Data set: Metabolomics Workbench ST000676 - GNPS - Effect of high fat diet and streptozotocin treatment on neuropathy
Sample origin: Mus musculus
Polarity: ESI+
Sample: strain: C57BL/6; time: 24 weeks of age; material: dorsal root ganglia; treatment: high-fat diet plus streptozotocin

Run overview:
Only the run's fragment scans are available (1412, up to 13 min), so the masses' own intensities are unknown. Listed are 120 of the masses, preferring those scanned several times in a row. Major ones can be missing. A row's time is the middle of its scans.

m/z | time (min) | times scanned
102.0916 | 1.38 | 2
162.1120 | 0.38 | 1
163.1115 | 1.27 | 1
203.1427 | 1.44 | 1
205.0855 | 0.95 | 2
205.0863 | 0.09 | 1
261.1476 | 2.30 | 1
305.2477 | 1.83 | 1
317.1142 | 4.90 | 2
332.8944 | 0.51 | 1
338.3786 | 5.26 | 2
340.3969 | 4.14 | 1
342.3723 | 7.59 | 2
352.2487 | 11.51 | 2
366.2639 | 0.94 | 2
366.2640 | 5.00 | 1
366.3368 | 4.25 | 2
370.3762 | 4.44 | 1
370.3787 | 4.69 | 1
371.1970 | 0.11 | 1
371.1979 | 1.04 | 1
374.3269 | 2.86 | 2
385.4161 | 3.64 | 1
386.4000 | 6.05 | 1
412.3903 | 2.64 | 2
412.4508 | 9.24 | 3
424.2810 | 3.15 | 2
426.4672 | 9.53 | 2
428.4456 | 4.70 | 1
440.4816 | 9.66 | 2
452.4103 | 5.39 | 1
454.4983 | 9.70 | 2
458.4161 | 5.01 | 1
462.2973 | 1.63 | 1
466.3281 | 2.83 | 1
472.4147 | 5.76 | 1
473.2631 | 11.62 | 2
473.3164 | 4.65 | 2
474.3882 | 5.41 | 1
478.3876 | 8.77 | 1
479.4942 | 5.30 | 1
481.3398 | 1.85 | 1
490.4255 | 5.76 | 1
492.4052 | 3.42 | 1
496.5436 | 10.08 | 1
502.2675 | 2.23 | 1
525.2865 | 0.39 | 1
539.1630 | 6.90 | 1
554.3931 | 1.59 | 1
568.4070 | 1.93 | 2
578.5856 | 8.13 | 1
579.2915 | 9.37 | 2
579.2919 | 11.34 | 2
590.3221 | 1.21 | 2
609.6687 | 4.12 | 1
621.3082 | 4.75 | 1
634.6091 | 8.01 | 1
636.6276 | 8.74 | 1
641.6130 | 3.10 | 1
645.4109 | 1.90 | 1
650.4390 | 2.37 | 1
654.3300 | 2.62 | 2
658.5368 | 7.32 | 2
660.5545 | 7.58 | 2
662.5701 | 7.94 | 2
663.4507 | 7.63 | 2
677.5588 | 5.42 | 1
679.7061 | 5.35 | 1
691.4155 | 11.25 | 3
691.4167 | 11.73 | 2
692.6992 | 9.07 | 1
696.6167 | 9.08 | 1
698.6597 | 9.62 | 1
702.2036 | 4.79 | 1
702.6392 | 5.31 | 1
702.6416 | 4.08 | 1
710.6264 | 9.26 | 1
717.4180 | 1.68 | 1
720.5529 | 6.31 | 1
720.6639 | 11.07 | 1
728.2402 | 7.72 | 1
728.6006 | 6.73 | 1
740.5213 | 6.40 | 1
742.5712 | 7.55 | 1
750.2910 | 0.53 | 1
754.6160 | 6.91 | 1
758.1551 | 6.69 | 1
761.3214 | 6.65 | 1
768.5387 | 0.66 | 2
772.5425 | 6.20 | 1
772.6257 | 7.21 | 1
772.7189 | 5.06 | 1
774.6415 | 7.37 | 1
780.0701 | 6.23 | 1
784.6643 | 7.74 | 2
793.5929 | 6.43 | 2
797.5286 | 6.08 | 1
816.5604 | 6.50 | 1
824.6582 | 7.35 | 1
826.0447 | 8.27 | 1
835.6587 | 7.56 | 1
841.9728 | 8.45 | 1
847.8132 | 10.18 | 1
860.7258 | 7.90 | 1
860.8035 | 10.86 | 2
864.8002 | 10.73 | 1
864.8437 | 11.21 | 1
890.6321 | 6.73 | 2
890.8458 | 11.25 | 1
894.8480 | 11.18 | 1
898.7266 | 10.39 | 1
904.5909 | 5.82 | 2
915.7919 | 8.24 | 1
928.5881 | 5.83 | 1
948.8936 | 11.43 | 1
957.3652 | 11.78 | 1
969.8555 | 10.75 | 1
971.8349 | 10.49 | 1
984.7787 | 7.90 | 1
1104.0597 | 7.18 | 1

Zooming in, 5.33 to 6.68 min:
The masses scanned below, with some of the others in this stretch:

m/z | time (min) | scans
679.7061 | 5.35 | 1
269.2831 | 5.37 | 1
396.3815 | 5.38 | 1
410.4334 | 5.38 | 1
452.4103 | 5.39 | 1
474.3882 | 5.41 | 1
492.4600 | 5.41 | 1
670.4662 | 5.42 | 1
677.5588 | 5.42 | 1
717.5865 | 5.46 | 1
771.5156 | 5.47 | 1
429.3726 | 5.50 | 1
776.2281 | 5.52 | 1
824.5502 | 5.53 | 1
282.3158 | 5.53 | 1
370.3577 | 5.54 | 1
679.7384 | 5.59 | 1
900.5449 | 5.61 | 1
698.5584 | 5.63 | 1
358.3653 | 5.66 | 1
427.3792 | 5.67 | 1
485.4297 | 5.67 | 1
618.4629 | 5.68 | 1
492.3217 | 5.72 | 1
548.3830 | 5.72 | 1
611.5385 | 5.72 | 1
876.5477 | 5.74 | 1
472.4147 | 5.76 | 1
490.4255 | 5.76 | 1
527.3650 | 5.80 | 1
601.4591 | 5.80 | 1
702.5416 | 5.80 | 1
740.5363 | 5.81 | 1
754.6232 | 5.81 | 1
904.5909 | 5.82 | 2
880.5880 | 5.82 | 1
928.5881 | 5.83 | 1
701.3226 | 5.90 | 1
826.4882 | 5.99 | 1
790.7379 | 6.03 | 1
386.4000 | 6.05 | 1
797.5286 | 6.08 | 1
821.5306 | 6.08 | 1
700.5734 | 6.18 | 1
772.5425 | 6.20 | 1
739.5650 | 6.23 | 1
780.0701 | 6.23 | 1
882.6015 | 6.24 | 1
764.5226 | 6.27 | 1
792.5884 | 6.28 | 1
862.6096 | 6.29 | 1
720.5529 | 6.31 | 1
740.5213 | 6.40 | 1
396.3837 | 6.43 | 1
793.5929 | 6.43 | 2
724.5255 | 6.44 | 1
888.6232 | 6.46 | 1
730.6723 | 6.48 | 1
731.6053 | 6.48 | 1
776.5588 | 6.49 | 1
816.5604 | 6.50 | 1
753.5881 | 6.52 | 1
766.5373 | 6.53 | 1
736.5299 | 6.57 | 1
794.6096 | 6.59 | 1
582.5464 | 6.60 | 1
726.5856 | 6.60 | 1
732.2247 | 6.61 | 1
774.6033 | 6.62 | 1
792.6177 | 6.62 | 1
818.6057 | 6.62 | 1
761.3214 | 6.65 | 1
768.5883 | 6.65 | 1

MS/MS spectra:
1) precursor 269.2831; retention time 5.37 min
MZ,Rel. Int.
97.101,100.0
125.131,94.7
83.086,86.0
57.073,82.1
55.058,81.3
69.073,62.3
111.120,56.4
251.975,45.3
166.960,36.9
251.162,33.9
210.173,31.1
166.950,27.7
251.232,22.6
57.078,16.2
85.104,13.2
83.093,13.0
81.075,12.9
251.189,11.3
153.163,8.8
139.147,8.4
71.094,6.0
Tentative composition C18H37O+. A better scan would help confirm this.

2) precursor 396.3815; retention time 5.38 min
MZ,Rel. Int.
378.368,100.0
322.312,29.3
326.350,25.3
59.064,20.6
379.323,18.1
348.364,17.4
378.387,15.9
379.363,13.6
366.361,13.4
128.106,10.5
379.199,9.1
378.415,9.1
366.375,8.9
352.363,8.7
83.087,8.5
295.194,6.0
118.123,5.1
Tentative composition C25H50NO2+.

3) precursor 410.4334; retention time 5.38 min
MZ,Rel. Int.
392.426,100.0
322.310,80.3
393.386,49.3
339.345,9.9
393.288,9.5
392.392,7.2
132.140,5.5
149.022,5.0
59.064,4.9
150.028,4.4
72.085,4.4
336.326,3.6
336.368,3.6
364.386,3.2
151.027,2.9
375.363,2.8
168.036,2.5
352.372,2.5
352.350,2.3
Tentative composition C27H56NO+. A better scan would help confirm this.

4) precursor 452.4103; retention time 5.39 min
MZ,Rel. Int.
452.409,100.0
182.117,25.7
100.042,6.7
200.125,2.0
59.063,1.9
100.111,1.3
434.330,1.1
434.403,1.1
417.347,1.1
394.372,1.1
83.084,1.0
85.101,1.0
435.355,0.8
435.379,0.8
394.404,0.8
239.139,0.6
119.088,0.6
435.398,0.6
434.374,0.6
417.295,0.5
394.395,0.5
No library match. Formula candidates: C28H54NO3+ 0.50. The first would be C28H53NO3 as [M+H]+.

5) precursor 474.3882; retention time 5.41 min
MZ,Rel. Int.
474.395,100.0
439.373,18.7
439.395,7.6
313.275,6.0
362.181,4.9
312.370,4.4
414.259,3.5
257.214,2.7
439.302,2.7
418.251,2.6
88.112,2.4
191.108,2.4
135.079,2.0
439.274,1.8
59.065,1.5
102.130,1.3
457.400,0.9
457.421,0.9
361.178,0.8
Tentative composition C28H53NNaO3+. This ion alone may not settle the call.

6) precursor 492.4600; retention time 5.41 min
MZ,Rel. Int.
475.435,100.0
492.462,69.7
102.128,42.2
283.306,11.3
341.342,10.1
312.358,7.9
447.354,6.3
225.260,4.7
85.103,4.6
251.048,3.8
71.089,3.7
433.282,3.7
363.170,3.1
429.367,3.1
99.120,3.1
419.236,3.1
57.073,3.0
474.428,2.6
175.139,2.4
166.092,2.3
Tentative composition C28H62NO5+. Estimated probability 0.54.
Peak assignments:
- 475.435: C28H59O5+
- 492.462: C28H62NO5+ (precursor)

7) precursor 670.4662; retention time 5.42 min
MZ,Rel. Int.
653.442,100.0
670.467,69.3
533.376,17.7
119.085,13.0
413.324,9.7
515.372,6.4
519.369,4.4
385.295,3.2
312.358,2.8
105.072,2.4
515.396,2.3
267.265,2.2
Likely formula C40H60O7 ([M+NH4]+, ion C40H64NO7+). Estimated probability 0.79.
Peak assignments:
- 119.085: C9H11+
- 413.324: C24H45O5+
- 515.372: C32H51O5+
- 519.369: C31H51O6+
- 653.442: C40H61O7+
- 670.467: C40H64NO7+ (precursor)

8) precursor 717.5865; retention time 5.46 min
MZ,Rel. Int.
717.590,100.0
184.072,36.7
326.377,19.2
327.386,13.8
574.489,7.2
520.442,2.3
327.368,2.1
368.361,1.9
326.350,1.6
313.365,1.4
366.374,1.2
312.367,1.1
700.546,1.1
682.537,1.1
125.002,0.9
Composition C40H82N2O6P+; not identified further. A better scan would help confirm this.

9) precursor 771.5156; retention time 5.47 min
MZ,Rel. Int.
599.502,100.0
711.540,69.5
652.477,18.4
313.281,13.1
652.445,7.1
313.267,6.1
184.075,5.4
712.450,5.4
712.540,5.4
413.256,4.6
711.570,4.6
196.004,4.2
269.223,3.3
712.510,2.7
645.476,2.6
Likely formula C42H75O10P ([M+H]+, ion C42H76O10P+).

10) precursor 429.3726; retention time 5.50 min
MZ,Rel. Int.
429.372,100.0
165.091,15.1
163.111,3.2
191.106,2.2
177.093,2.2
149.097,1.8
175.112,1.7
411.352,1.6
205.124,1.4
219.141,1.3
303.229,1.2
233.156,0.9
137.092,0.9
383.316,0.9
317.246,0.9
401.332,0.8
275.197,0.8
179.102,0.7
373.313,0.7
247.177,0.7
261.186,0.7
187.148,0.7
Composition C29H49O2+; not identified further. Estimated probability 0.97. Class: Prenol lipids. A better scan would help confirm this.
Peak assignments:
- 163.111: C11H15O+
- 165.091: C10H13O2+
- 175.112: C12H15O+
- 187.148: C14H19+
- 191.106: C12H15O2+
- 261.186: C17H25O2+
- 317.246: C21H33O2+
- 429.372: C29H49O2+ (precursor)
Chance of each structure for C29H48O2 [M+H]+:
- Cc1c(C)c2c(c(C)c1O)C=CC(C)(CCCC(C)CCCC(C)CCCC(C)C)O2 24%
- C=C(C)C(CCC(C)CCCC(C)C)CCC1(C)CCc2c(C)c(O)c(C)c(C)c2O1 4%
- something else 72%

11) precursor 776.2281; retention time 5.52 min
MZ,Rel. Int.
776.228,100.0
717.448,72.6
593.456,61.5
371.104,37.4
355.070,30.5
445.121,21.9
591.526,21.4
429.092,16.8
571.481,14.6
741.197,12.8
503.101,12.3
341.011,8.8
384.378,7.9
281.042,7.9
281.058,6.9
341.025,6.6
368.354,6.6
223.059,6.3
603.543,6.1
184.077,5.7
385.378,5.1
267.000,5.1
Likely siloxane background ion. A better scan would help confirm this. Estimated probability 0.93.

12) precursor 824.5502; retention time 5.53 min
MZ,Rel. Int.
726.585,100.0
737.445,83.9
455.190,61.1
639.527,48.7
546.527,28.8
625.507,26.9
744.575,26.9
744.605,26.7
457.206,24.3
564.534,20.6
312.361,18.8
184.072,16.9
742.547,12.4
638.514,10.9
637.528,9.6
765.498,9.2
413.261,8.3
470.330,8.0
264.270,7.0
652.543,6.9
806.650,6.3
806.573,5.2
Likely formula C42H81NO12S ([M+H]+, ion C42H82NO12S+). Estimated probability 0.73.
Peak assignments:
- 264.270: C18H34N+
- 312.361: C21H46N+
- 546.527: C36H68NO2+
- 564.534: C36H70NO3+
- 726.585: C42H80NO8+

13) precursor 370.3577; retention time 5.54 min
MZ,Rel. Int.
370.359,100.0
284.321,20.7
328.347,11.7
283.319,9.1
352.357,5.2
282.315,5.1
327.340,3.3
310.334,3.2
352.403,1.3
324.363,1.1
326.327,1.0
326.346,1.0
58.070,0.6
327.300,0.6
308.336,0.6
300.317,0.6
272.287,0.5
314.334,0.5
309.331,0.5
Tentative composition C23H46NO2+. The selected precursor is its M+2 isotope peak.

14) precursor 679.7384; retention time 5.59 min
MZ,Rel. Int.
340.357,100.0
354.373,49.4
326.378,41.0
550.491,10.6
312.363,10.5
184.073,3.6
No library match. Formula candidates: C45H95N2O+ 0.74. The first would be C45H94N2O as [M+H]+. If C45H95N2O+: assigned ions: 354.373 C23H48NO+, 340.357 C22H46NO+, 326.378 C22H48N+, 312.363 C21H46N+.

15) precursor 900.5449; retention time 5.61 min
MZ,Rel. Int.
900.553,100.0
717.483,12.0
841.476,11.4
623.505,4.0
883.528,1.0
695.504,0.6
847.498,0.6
Probably PC 44:12, C52H80NO8P, as [M+Na]+. Estimated probability 0.75.
Peak assignments:
- 841.476: C49H71NaO8P+
- 883.528: C52H77NaO8P+
- 900.553: C52H80NNaO8P+ (precursor)

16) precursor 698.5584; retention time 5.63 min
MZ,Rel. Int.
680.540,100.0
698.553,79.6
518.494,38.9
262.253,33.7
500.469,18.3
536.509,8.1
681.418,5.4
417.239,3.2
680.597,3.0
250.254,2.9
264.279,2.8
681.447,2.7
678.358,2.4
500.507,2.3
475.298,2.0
Tentative composition C40H76NO8+. A better scan would help confirm this.

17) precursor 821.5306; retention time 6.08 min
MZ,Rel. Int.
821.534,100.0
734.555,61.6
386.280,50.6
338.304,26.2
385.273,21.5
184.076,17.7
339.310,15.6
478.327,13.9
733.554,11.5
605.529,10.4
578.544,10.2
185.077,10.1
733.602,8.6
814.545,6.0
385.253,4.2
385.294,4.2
Tentative composition C46H78O10P+.

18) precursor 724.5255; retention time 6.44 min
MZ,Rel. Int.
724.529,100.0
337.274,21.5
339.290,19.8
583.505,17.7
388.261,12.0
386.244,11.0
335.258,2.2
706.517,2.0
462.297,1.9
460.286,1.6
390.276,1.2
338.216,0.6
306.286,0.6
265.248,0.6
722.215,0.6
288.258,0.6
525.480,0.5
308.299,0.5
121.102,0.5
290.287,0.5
A weak lead: PE O-36:5, C41H74NO7P, [M+H]+. Estimated probability 0.64.
Peak assignments:
- 335.258: C21H35O3+
- 337.274: C21H37O3+
- 339.290: C21H39O3+
- 386.244: C20H37NO4P+
- 388.261: C20H39NO4P+
- 390.276: C20H41NO4P+
- 462.297: C23H45NO6P+
- 583.505: C39H67O3+
- 706.517: C41H73NO6P+
- 724.529: C41H75NO7P+ (precursor)

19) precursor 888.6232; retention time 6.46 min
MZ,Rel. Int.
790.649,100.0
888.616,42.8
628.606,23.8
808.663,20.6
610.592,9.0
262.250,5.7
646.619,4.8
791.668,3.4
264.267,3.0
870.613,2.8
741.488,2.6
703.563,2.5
Composition C48H90NO11S+; not identified further.

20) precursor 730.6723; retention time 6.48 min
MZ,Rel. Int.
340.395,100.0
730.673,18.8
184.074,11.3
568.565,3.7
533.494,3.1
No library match. Formula candidates: C47H88NO4+ 0.34.

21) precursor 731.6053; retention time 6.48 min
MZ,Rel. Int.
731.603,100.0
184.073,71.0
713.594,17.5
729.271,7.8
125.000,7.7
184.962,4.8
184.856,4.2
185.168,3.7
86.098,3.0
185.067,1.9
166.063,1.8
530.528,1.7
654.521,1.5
Lipid: SM 36:1;O2 (C41H83N2O6P, [M+H]+).
Peak assignments:
- 125.000: C2H6O4P+
- 184.073: C5H15NO4P+
- 713.594: C41H82N2O5P+
- 731.603: C41H84N2O6P+ (precursor)

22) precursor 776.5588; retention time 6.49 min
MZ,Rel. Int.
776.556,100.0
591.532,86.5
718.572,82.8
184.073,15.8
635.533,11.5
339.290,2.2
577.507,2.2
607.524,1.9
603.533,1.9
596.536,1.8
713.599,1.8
Tentative composition C45H79NO7P+. Estimated probability 0.69.
Peak assignments:
- 184.073: C5H15NO4P+
- 591.532: C38H71O4+
- 776.556: C45H79NO7P+ (precursor)

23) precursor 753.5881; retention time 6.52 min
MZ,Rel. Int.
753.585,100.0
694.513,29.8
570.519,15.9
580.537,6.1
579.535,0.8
Comes out with scan 21, and together they fit one molecule, C41H83N2O6P, as [M+H]+ there and [M+Na]+ here. Probably SM 36:1;O2, C41H83N2O6P, as [M+Na]+. Estimated probability 0.89.
Peak assignments:
- 694.513: C38H74NNaO6P+
- 753.585: C41H83N2NaO6P+ (precursor)

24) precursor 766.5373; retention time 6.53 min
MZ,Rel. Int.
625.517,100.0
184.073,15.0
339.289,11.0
Composition C43H77NO8P+; not identified further.

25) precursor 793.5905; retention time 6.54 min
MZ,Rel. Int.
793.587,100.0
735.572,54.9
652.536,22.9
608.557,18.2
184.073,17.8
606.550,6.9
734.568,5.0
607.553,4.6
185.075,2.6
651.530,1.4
Probably PC O-38:6, C46H82NO7P, as [M+H]+. The selected precursor is its M+1 isotope peak. Estimated probability 0.72.

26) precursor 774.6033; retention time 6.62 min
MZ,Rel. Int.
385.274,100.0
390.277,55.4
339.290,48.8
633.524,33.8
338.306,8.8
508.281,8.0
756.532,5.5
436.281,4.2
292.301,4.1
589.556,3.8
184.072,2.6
Tentative composition C43H85NO8P+. A better scan would help confirm this. Estimated probability 0.57.
Peak assignments:
- 292.301: C20H38N+
- 338.306: C21H40NO2+
- 339.290: C21H39O3+
- 436.281: C21H43NO6P+
- 633.524: C36H74O6P+

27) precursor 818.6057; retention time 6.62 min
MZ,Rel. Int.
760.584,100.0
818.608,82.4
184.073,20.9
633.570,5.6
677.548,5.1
Tentative composition C48H85NO7P+.

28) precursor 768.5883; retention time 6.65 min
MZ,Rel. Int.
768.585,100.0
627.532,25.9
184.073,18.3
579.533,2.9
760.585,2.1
Likely formula C44H82NO7P ([M+H]+, ion C44H83NO7P+). Estimated probability 0.74.
Peak assignments:
- 184.073: C5H15NO4P+
- 579.533: C37H71O4+
- 627.532: C41H71O4+
- 768.585: C44H83NO7P+ (precursor)

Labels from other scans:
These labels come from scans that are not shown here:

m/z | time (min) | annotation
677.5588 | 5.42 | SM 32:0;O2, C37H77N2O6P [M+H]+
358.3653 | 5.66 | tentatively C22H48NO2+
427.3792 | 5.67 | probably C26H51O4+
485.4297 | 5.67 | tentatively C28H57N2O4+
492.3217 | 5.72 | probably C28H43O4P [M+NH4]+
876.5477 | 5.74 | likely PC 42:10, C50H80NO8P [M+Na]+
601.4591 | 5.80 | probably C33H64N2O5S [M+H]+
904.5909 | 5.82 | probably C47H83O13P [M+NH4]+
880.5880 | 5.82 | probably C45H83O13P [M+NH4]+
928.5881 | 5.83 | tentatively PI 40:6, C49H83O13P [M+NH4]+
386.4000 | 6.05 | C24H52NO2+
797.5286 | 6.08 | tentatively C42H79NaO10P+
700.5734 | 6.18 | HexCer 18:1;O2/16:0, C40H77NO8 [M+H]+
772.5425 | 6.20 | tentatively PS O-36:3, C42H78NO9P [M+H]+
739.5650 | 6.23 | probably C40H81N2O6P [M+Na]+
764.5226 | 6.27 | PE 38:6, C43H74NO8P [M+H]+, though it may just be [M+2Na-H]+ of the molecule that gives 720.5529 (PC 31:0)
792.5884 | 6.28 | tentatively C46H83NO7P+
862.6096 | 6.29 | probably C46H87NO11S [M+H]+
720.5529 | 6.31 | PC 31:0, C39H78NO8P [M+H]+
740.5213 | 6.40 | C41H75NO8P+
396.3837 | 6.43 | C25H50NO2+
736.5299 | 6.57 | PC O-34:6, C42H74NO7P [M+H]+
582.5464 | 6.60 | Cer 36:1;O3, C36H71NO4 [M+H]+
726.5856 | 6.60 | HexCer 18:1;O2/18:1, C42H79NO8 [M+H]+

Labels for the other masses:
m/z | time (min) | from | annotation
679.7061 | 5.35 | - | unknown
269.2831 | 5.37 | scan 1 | tentatively C18H37O+
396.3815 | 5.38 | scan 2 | tentatively C25H50NO2+
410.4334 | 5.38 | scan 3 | tentatively C27H56NO+
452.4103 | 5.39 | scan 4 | unknown
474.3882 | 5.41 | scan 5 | tentatively C28H53NNaO3+
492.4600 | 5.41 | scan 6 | tentatively C28H62NO5+
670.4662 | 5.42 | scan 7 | probably C40H60O7 [M+NH4]+
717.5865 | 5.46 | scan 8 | probably C40H82N2O6P+
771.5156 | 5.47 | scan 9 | probably C42H75O10P [M+H]+
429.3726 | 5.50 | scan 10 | probably C29H49O2+
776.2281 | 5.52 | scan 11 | probably a siloxane background ion
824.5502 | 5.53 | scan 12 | probably C42H81NO12S [M+H]+
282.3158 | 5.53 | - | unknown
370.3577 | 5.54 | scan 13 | perhaps an isotope peak of C23H46NO2+
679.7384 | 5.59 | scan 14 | unknown
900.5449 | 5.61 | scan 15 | likely PC 44:12, C52H80NO8P [M+Na]+
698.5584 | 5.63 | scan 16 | tentatively C40H76NO8+
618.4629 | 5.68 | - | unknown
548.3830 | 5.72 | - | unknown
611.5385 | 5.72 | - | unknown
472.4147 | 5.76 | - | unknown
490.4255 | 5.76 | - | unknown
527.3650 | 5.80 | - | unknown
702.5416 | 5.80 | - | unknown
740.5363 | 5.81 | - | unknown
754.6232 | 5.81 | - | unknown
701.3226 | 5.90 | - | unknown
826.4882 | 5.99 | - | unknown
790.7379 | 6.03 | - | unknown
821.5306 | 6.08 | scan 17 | tentatively C46H78O10P+
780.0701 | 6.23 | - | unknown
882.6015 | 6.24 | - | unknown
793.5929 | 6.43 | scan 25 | perhaps an isotope peak of C46H83NO7P+
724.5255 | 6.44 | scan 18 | tentatively PE O-36:5, C41H74NO7P [M+H]+
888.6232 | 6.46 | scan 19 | probably C48H90NO11S+
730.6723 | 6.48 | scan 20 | unknown
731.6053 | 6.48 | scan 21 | SM 36:1;O2, C41H83N2O6P [M+H]+
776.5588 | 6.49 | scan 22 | tentatively C45H79NO7P+
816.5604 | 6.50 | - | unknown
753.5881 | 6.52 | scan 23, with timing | probably [M+Na]+ of the molecule that gives 731.6053 (SM 36:1;O2)
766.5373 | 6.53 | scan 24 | probably C43H77NO8P+
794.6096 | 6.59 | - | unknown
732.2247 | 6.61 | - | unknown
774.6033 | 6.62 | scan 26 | tentatively C43H85NO8P+
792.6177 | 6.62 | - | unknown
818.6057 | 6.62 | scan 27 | tentatively C48H85NO7P+
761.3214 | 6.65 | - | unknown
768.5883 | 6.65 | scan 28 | probably C44H82NO7P [M+H]+

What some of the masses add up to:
- At 6.48 min, 2 masses probably come from one molecule, SM 36:1;O2 (C41H83N2O6P): 731.6053 [M+H]+ and 753.5881 [M+Na]+.